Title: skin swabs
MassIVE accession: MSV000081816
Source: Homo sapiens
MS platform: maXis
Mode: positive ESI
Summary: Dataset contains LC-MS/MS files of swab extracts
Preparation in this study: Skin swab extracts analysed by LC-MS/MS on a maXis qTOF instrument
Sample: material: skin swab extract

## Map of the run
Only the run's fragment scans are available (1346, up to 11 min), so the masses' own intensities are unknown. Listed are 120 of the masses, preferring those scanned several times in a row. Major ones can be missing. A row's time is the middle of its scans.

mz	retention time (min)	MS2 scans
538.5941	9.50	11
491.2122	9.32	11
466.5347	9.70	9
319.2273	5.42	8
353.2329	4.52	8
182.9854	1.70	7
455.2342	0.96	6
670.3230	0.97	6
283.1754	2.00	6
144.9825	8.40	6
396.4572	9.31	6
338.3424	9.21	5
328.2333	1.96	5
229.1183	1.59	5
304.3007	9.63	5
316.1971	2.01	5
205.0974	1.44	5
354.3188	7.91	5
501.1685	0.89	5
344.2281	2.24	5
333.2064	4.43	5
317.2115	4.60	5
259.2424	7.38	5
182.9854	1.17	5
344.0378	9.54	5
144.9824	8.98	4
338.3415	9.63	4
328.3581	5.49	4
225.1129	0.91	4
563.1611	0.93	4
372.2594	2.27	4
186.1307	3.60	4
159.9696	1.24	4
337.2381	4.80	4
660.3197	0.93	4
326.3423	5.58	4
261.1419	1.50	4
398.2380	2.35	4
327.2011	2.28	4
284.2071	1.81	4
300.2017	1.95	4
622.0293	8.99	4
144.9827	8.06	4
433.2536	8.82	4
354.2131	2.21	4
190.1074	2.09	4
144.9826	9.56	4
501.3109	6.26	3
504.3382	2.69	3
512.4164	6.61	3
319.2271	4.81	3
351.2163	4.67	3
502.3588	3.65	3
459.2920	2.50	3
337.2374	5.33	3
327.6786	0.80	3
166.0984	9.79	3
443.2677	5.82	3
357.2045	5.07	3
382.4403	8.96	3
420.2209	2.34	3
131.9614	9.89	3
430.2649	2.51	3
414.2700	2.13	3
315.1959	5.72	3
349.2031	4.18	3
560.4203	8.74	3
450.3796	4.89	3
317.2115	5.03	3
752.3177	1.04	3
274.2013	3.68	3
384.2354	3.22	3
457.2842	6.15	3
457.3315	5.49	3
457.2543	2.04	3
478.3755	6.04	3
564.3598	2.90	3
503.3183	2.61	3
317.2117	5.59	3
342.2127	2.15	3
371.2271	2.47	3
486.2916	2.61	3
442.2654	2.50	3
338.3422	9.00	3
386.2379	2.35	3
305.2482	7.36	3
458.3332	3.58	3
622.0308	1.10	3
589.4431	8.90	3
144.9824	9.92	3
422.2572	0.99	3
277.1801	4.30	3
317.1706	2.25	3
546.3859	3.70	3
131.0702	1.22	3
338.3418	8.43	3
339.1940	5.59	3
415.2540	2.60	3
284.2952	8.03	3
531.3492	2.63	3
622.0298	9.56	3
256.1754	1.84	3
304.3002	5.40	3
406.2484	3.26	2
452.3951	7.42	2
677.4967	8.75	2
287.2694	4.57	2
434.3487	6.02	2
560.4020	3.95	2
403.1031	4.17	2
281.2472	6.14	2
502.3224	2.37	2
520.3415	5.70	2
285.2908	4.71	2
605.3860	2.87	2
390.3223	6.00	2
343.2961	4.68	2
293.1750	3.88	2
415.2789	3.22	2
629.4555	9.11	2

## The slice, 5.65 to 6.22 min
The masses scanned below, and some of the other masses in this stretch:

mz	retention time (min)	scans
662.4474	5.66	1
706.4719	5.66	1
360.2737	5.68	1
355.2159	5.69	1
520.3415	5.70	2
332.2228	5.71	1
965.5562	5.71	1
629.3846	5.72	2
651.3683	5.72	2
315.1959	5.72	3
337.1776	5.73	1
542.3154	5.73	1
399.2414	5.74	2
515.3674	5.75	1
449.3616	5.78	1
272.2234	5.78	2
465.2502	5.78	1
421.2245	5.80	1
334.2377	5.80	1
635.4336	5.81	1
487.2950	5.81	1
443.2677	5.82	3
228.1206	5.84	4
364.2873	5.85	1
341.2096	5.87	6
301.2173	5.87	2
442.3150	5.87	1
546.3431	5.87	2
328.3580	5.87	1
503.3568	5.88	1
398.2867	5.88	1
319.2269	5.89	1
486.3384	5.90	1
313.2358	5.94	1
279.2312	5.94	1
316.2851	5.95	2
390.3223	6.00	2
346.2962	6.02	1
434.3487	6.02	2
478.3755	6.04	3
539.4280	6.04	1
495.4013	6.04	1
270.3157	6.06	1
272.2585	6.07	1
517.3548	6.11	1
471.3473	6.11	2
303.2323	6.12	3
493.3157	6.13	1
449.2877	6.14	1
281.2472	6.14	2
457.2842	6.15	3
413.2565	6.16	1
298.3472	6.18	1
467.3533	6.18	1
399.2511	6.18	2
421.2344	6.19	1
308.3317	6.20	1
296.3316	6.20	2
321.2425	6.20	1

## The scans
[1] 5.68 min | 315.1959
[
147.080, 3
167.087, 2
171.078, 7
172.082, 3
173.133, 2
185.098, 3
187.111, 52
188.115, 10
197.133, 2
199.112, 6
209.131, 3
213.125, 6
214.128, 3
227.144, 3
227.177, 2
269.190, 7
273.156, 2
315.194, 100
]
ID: C20H26O3, [M+H]+: 1,4a-dimethyl-9-oxo-7-propan-2-yl-3,4,10,10a-tetrahydro-2H-phenanthrene-1-carboxylic acid or an isomer (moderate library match). CC(C)c1ccc2c(c1)C(=O)CC1C(C)(C(=O)O)CCCC21C.
Annotated peaks: m/z 315.194 C20H27O3+ (precursor) | m/z 269.190 C19H25O+ (loss of CH2O2) | m/z 227.177 C17H23+ (loss of C3H4O3) | m/z 227.144 C16H19O+ (loss of C4H8O2) | m/z 213.125 C15H17O+ | m/z 209.131 C16H17+ | m/z 199.112 C14H15O+ | m/z 187.111 C13H15O+ | m/z 173.133 C13H17+ | m/z 171.078 C12H11O+ | m/z 147.080 C10H11O+

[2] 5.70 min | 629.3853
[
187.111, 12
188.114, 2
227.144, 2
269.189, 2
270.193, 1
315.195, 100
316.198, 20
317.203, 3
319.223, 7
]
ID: Comes out with scan 1, and the two masses fit one molecule, C20H26O3, as [M+H]+ there and [2M+H]+ here. That would make the ion C40H53O6+.
Annotated peaks: m/z 319.223 C20H31O3+ | m/z 315.195 C20H27O3+ | m/z 187.111 C13H15O+

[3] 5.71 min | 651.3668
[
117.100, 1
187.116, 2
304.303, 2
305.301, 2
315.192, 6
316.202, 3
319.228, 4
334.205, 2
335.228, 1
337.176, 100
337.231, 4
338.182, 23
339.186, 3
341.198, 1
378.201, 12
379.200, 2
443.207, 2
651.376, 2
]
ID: Appears at about the same time as scan 1, and together they fit one molecule, C20H26O3, as [M+H]+ there and [2M+Na]+ here. That would make the ion C40H52NaO6+.
Annotated peaks: m/z 319.228 C20H31O3+

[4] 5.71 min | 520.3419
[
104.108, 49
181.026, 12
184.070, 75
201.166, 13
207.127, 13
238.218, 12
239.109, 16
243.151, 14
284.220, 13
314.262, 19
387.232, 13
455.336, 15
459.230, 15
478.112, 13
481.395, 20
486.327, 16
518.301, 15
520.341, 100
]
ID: Ion formula C26H51NO7P+; adduct and structure open. A better scan would help confirm this.

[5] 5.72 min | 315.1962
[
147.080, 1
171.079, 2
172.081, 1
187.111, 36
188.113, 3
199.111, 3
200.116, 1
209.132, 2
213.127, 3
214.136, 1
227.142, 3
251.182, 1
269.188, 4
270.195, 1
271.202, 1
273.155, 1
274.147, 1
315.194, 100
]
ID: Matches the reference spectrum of 1,4a-dimethyl-9-oxo-7-propan-2-yl-3,4,10,10a-tetrahydro-2H-phenanthrene-1-carboxylic acid. Formula C20H26O3, ion [M+H]+, structure CC(C)c1ccc2c(c1)C(=O)CC1C(C)(C(=O)O)CCCC21C.
Annotated peaks: m/z 315.194 C20H27O3+ (precursor) | m/z 269.188 C19H25O+ (loss of CH2O2) | m/z 251.182 C19H23+ (loss of CH2O2 + H2O) | m/z 227.142 C16H19O+ (loss of C4H8O2) | m/z 213.127 C15H17O+ | m/z 209.132 C16H17+ | m/z 199.111 C14H15O+ | m/z 187.111 C13H15O+ | m/z 171.079 C12H11O+ | m/z 147.080 C10H11O+

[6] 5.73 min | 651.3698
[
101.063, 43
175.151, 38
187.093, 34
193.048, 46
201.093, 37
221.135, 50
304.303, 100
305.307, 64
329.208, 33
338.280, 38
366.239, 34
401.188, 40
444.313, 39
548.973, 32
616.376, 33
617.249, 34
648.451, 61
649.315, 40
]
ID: Comes out with scan 5, and together they fit one molecule, C20H26O3, as [M+H]+ there and [2M+Na]+ here. The ion is then C40H52NaO6+.

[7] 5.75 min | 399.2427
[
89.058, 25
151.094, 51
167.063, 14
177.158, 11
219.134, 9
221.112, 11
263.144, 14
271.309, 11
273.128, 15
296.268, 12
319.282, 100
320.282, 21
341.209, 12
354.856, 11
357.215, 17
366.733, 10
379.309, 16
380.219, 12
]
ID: Ion formula C18H39O7S+; adduct and structure open. A better scan would help confirm this. Much of the strong signal is not assigned to this ion.

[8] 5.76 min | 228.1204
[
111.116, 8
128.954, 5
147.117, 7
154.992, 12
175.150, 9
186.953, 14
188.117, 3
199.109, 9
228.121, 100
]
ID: Best ion formula, uncertain: C9H19NNaO4+. This ion alone may not settle the call.

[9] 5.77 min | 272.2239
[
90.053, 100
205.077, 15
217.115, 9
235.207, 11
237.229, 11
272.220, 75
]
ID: Best ion formula, uncertain: C15H30NO3+. (p = 0.64). Likely class: Carboxylic acids and derivatives.
Annotated peaks: m/z 272.220 C15H30NO3+ (precursor) | m/z 90.053 C3H8NO2+

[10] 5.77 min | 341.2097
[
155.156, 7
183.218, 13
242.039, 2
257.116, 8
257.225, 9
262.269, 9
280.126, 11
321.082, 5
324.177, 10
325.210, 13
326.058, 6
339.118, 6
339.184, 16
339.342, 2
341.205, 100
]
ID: Ion formula C20H30NaO3+; adduct and structure open. This ion alone may not settle the call.

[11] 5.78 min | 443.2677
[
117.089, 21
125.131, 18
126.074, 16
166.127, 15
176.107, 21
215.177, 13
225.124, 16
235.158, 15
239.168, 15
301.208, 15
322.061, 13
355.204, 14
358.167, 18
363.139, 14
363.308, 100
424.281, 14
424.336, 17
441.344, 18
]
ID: Ion formula C20H43O8S+; adduct and structure open. A better scan would help confirm this. Much of the strong signal is not assigned to this ion.

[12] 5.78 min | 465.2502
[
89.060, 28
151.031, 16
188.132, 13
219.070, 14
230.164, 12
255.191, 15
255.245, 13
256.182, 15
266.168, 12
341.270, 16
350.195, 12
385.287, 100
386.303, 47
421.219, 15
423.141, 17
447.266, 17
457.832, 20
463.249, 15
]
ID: [M+Na]+ of C20H42O8S; a weak lead is CCCCCCCCCCCCOCCOCCOCCOCCOS(=O)(=O)O or something close to it. A better scan would help confirm this. (p = 0.58).
Annotated peaks: m/z 421.219 C18H38NaO7S+ (loss of C2H4O) | m/z 385.287 C20H42NaO5+ (loss of SO3) | m/z 255.191 C13H28NaO3+ | m/z 219.070 C9H15O4S+ | m/z 89.060 C4H9O2+

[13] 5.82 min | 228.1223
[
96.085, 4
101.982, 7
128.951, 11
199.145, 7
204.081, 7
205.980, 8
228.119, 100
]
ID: Best ion formula, uncertain: C9H19NNaO4+. This ion alone may not settle the call.

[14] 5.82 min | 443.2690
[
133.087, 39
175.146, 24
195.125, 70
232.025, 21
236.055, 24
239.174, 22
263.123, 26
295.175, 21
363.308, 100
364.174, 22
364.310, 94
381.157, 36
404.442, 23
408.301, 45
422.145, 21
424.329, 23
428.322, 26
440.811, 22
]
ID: Comes out with scan 12, and together they fit one molecule, C20H42O8S, as [M+Na]+ there and [M+H]+ here. So this ion is probably C20H43O8S+.

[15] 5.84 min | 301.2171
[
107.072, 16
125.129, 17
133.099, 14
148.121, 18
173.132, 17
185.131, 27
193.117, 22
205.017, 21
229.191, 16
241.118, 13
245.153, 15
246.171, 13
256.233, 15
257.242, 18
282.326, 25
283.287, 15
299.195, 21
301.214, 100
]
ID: Best ion formula, uncertain: C20H29O2+.

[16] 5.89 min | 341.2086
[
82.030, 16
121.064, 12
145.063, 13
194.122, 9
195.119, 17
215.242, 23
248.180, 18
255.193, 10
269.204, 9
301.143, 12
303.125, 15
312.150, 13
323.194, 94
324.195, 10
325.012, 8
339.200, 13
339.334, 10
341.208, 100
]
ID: Ion formula C20H30NaO3+; adduct and structure open. This ion alone may not settle the call.

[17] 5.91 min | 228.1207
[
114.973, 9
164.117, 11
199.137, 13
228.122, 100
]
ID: Best ion formula, uncertain: C9H19NNaO4+. This ion alone may not settle the call.

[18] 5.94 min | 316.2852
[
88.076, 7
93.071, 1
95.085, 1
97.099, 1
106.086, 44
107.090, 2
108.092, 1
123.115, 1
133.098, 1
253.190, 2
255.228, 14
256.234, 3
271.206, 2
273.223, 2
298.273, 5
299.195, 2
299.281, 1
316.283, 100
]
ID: [M+H]+ of C18H37NO3; probably N,N-bis(2-hydroxyethyl)tetradecanamide, CCCCCCCCCCCCCC(=O)N(CCO)CCO or a near isomer. (p = 0.70).
Annotated peaks: m/z 316.283 C18H38NO3+ (precursor) | m/z 298.273 C18H36NO2+ (loss of H2O) | m/z 106.086 C4H12NO2+ | m/z 88.076 C4H10NO+

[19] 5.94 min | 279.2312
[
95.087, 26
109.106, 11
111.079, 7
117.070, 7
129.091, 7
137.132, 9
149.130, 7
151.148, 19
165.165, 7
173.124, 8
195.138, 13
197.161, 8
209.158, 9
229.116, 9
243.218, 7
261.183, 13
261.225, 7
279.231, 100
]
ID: Ion formula C18H31O2+; adduct and structure open. (p = 0.98).
Annotated peaks: m/z 279.231 C18H31O2+ (precursor) | m/z 195.138 C12H19O2+ (loss of C6H12) | m/z 165.165 C12H21+ | m/z 151.148 C11H19+ | m/z 137.132 C10H17+ | m/z 129.091 C7H13O2+ | m/z 117.070 C9H9+ | m/z 111.079 C7H11O+ | m/z 95.087 C7H11+

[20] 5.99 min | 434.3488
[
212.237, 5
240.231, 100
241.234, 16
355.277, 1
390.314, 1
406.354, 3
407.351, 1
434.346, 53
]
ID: Best ion formula, uncertain: C23H48NO6+. (p = 0.55).
Annotated peaks: m/z 434.346 C23H48NO6+ (precursor) | m/z 240.231 C15H30NO+ | m/z 212.237 C14H30N+
Candidates for C23H47NO6 [M+H]+, with the chance of each: CCCCCCCCCCCCN(C=O)CCOCCOCCOCCOCCO (in silico), p=0.20 | not listed, p=0.80

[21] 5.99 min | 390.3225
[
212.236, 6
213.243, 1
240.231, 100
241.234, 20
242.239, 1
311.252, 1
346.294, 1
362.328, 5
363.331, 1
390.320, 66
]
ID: Likely formula C21H43NO5 ([M+H]+, ion C21H44NO5+). (p = 0.82).
Annotated peaks: m/z 390.320 C21H44NO5+ (precursor) | m/z 362.328 C20H44NO4+ (loss of CO) | m/z 240.231 C15H30NO+ | m/z 212.236 C14H30N+
Candidates for C21H43NO5 [M+H]+, with the chance of each: CCCCCCCCCCCCN(C=O)CCOCCOCCOCCO (in silico), p=0.23 | not listed, p=0.77

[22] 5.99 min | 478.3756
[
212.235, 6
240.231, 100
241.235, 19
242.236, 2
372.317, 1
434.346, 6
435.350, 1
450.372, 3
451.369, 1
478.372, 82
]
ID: Best ion formula, uncertain: C25H52NO7+. (p = 0.54).
Annotated peaks: m/z 478.372 C25H52NO7+ (precursor) | m/z 434.346 C23H48NO6+ (loss of C2H4O) | m/z 240.231 C15H30NO+ | m/z 212.235 C14H30N+
Candidates for C25H51NO7 [M+H]+, with the chance of each: CCCCCCCCCCCCN(C=O)CCOCCOCCOCCOCCOCCO (in silico), p=0.20 | not listed, p=0.80

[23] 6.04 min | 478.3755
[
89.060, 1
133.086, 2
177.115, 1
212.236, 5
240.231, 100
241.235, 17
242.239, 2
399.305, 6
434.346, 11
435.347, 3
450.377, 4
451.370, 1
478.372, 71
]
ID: Best ion formula, uncertain: C25H52NO7+. (p = 0.54).
Annotated peaks: m/z 478.372 C25H52NO7+ (precursor) | m/z 434.346 C23H48NO6+ (loss of C2H4O) | m/z 399.305 C23H43O5+ | m/z 240.231 C15H30NO+ | m/z 212.236 C14H30N+
Candidates for C25H51NO7 [M+H]+, with the chance of each: CCCCCCCCCCCCN(C=O)CCOCCOCCOCCOCCOCCO (in silico), p=0.20 | not listed, p=0.80

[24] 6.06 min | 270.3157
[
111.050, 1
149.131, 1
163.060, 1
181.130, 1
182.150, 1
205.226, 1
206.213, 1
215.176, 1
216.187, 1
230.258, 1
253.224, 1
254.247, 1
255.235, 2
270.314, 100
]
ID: Best ion formula, uncertain: C18H40N+.

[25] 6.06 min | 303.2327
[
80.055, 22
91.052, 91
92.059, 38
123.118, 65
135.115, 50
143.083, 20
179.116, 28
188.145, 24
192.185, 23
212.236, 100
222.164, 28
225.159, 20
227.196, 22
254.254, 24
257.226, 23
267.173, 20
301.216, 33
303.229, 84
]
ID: Best ion formula, uncertain: C20H31O2+. Much of the strong signal is not assigned to this ion.

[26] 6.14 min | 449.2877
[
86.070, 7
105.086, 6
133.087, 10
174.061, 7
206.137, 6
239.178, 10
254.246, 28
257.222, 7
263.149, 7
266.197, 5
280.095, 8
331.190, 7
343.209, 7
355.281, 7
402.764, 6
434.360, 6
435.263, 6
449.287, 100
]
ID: Unassigned.

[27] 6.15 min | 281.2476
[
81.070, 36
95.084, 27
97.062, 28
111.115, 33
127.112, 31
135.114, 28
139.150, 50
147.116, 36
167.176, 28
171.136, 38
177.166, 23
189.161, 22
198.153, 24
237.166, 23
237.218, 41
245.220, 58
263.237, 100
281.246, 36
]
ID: Neutral losses: H2O to 263.237. Low-mass fragments fit 111.115 C8H15+.

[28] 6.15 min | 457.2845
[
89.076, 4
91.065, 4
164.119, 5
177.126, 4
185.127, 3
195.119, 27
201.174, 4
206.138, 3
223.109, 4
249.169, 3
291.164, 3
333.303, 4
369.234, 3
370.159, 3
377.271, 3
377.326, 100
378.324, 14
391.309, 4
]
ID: [M+H]+ of C21H44O8S; a weak lead is CCCCCCCCCCCCCOCCOCCOCCOCCOS(=O)(=O)O or something close to it. A better scan would help confirm this. (p = 0.58).
Annotated peaks: m/z 377.326 C21H45O5+ (loss of SO3) | m/z 177.126 C12H17O+

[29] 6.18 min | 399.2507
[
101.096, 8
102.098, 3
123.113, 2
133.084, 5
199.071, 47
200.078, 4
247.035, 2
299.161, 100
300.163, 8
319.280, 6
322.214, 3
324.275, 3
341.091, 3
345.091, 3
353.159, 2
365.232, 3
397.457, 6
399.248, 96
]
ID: C18H39O7P, seen as [M+H]+; assigned to Tri(butoxyethyl)phosphate, CCCCOCCOP(=O)(OCCOCCCC)OCCOCCCC. (p = 0.91).
Annotated peaks: m/z 399.248 C18H40O7P+ (precursor) | m/z 319.280 C18H39O4+ (loss of HPO3) | m/z 299.161 C12H28O6P+ (piece *OP(=O)(OCCOCCCC)OCCOCCCC) | m/z 199.071 C6H16O5P+ | m/z 133.084 C6H13O3+ | m/z 101.096 C6H13O+ (piece *CCOCCCC)
Candidates for C18H39O7P [M+H]+, with the chance of each: Tri(butoxyethyl)phosphate, CCCCOCCOP(=O)(OCCOCCCC)OCCOCCCC, p=0.91 | not listed, p=0.09

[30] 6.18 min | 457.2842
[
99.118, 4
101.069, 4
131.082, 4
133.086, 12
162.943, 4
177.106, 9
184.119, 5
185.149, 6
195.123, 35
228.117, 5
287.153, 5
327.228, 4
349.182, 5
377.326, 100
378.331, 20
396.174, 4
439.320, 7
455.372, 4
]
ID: Best ion formula, uncertain: C21H45O8S+. This ion alone may not settle the call. (p = 0.66).
Annotated peaks: m/z 377.326 C21H45O5+ (loss of SO3) | m/z 195.123 C8H19O5+ | m/z 133.086 C6H13O3+ | m/z 99.118 C7H15+

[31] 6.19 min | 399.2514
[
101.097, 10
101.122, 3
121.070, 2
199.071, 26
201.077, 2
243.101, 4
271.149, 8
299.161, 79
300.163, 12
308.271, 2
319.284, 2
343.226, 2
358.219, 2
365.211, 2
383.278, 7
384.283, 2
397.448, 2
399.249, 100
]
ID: [M+H]+ of C18H39O7P, probably Tri(butoxyethyl)phosphate, CCCCOCCOP(=O)(OCCOCCCC)OCCOCCCC. (p = 0.86).
Annotated peaks: m/z 399.249 C18H40O7P+ (precursor) | m/z 299.161 C12H28O6P+ (piece *OP(=O)(OCCOCCCC)OCCOCCCC) | m/z 243.101 C8H20O6P+ | m/z 199.071 C6H16O5P+ | m/z 101.097 C6H13O+ (piece *CCOCCCC)
Candidates for C18H39O7P [M+H]+, with the chance of each: Tri(butoxyethyl)phosphate, CCCCOCCOP(=O)(OCCOCCCC)OCCOCCCC, p=0.86 | tris[2-(2-methylpropoxy)ethyl] phosphate, CC(C)COCCOP(=O)(OCCOCC(C)C)OCCOCC(C)C, p=0.03 | not listed, p=0.11

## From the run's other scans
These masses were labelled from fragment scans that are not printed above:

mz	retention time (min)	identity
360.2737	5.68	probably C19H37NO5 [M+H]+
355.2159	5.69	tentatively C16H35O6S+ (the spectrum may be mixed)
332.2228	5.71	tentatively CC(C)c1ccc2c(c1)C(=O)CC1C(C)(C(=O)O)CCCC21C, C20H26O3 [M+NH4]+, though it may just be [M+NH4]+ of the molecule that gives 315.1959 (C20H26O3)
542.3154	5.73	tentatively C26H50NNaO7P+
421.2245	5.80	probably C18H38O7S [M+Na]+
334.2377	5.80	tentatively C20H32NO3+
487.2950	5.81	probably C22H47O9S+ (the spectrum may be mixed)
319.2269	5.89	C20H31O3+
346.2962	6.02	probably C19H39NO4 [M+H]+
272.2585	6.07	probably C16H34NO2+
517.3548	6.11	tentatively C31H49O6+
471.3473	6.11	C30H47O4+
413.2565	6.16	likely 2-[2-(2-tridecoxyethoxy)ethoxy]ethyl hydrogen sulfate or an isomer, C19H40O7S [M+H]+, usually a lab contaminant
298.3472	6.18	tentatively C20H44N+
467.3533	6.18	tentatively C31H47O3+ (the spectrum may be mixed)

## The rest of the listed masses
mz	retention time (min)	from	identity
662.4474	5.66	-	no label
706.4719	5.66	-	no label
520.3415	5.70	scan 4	probably C26H51NO7P+
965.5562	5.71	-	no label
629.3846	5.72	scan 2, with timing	probably [2M+H]+ of the molecule that gives 315.1959 (C20H26O3)
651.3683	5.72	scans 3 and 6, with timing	probably [2M+Na]+ of the molecule that gives 315.1959 (C20H26O3)
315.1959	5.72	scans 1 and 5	putatively 1,4a-dimethyl-9-oxo-7-propan-2-yl-3,4,10,10a-tetrahydro-2H-phenanthrene-1-carboxylic acid, C20H26O3 [M+H]+
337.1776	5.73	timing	probably [M+Na]+ of the molecule that gives 315.1959 (C20H26O3)
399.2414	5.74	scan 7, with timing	probably [M+H]+ of the molecule that gives 421.2245 (C18H38O7S)
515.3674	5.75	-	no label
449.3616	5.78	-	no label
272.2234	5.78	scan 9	tentatively C15H30NO3+
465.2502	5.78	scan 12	tentatively CCCCCCCCCCCCOCCOCCOCCOCCOS(=O)(=O)O or an isomer, C20H42O8S [M+Na]+, usually a lab contaminant
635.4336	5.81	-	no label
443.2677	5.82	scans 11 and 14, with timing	probably [M+H]+ of the molecule that gives 465.2502 (tentatively CCCCCCCCCCCCOCCOCCOCCOCCOS(=O)(=O)O or an isomer), usually a lab contaminant
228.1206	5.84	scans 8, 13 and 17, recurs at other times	tentatively C9H19NNaO4+ (perhaps background, or a peak's tail)
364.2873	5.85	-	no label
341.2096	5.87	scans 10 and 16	probably C20H30NaO3+
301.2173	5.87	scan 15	tentatively C20H29O2+
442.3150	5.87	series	probably an ethoxylated polymer, in a series 44.026 Da apart in neutral mass
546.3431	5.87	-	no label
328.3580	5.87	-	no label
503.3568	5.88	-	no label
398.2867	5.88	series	probably an ethoxylated polymer, in a series 44.026 Da apart in neutral mass
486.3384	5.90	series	probably an ethoxylated polymer, in a series 44.026 Da apart in neutral mass
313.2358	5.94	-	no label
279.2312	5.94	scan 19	C18H31O2+
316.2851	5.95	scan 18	likely N,N-bis(2-hydroxyethyl)tetradecanamide or an isomer, C18H37NO3 [M+H]+, usually a lab contaminant
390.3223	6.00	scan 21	probably C21H43NO5 [M+H]+
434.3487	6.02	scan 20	tentatively C23H48NO6+
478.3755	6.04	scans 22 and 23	tentatively C25H52NO7+
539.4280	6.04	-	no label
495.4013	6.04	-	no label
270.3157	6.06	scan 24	tentatively C18H40N+
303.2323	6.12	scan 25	tentatively C20H31O2+ (the spectrum may be mixed)
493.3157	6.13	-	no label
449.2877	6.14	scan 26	no label
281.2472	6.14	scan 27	no label
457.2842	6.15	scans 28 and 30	tentatively CCCCCCCCCCCCCOCCOCCOCCOCCOS(=O)(=O)O or an isomer, C21H44O8S [M+H]+, usually a lab contaminant
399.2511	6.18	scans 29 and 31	Tri(butoxyethyl)phosphate, C18H39O7P [M+H]+, usually a lab contaminant
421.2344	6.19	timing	probably [M+Na]+ of the molecule that gives 399.2511 (Tri(butoxyethyl)phosphate), usually a lab contaminant
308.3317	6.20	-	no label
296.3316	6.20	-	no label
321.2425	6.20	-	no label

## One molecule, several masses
- At 5.72 min, 4 masses probably come from one molecule, putatively 1,4a-dimethyl-9-oxo-7-propan-2-yl-3,4,10,10a-tetrahydro-2H-phenanthrene-1-carboxylic acid (C20H26O3): 315.1959 [M+H]+, 337.1776 [M+Na]+, 629.3846 [2M+H]+ and 651.3683 [2M+Na]+.
- At 5.78 min, 2 masses probably come from one molecule, tentatively CCCCCCCCCCCCOCCOCCOCCOCCOS(=O)(=O)O or an isomer (C20H42O8S), usually a lab contaminant: 465.2502 [M+Na]+ and 443.2677 [M+H]+.
- At 5.80 min, 2 masses probably come from one molecule, C18H38O7S: 421.2245 [M+Na]+ and 399.2414 [M+H]+.
- At 6.18 min, 2 masses probably come from one molecule, Tri(butoxyethyl)phosphate (C18H39O7P), usually a lab contaminant: 399.2511 [M+H]+ and 421.2344 [M+Na]+.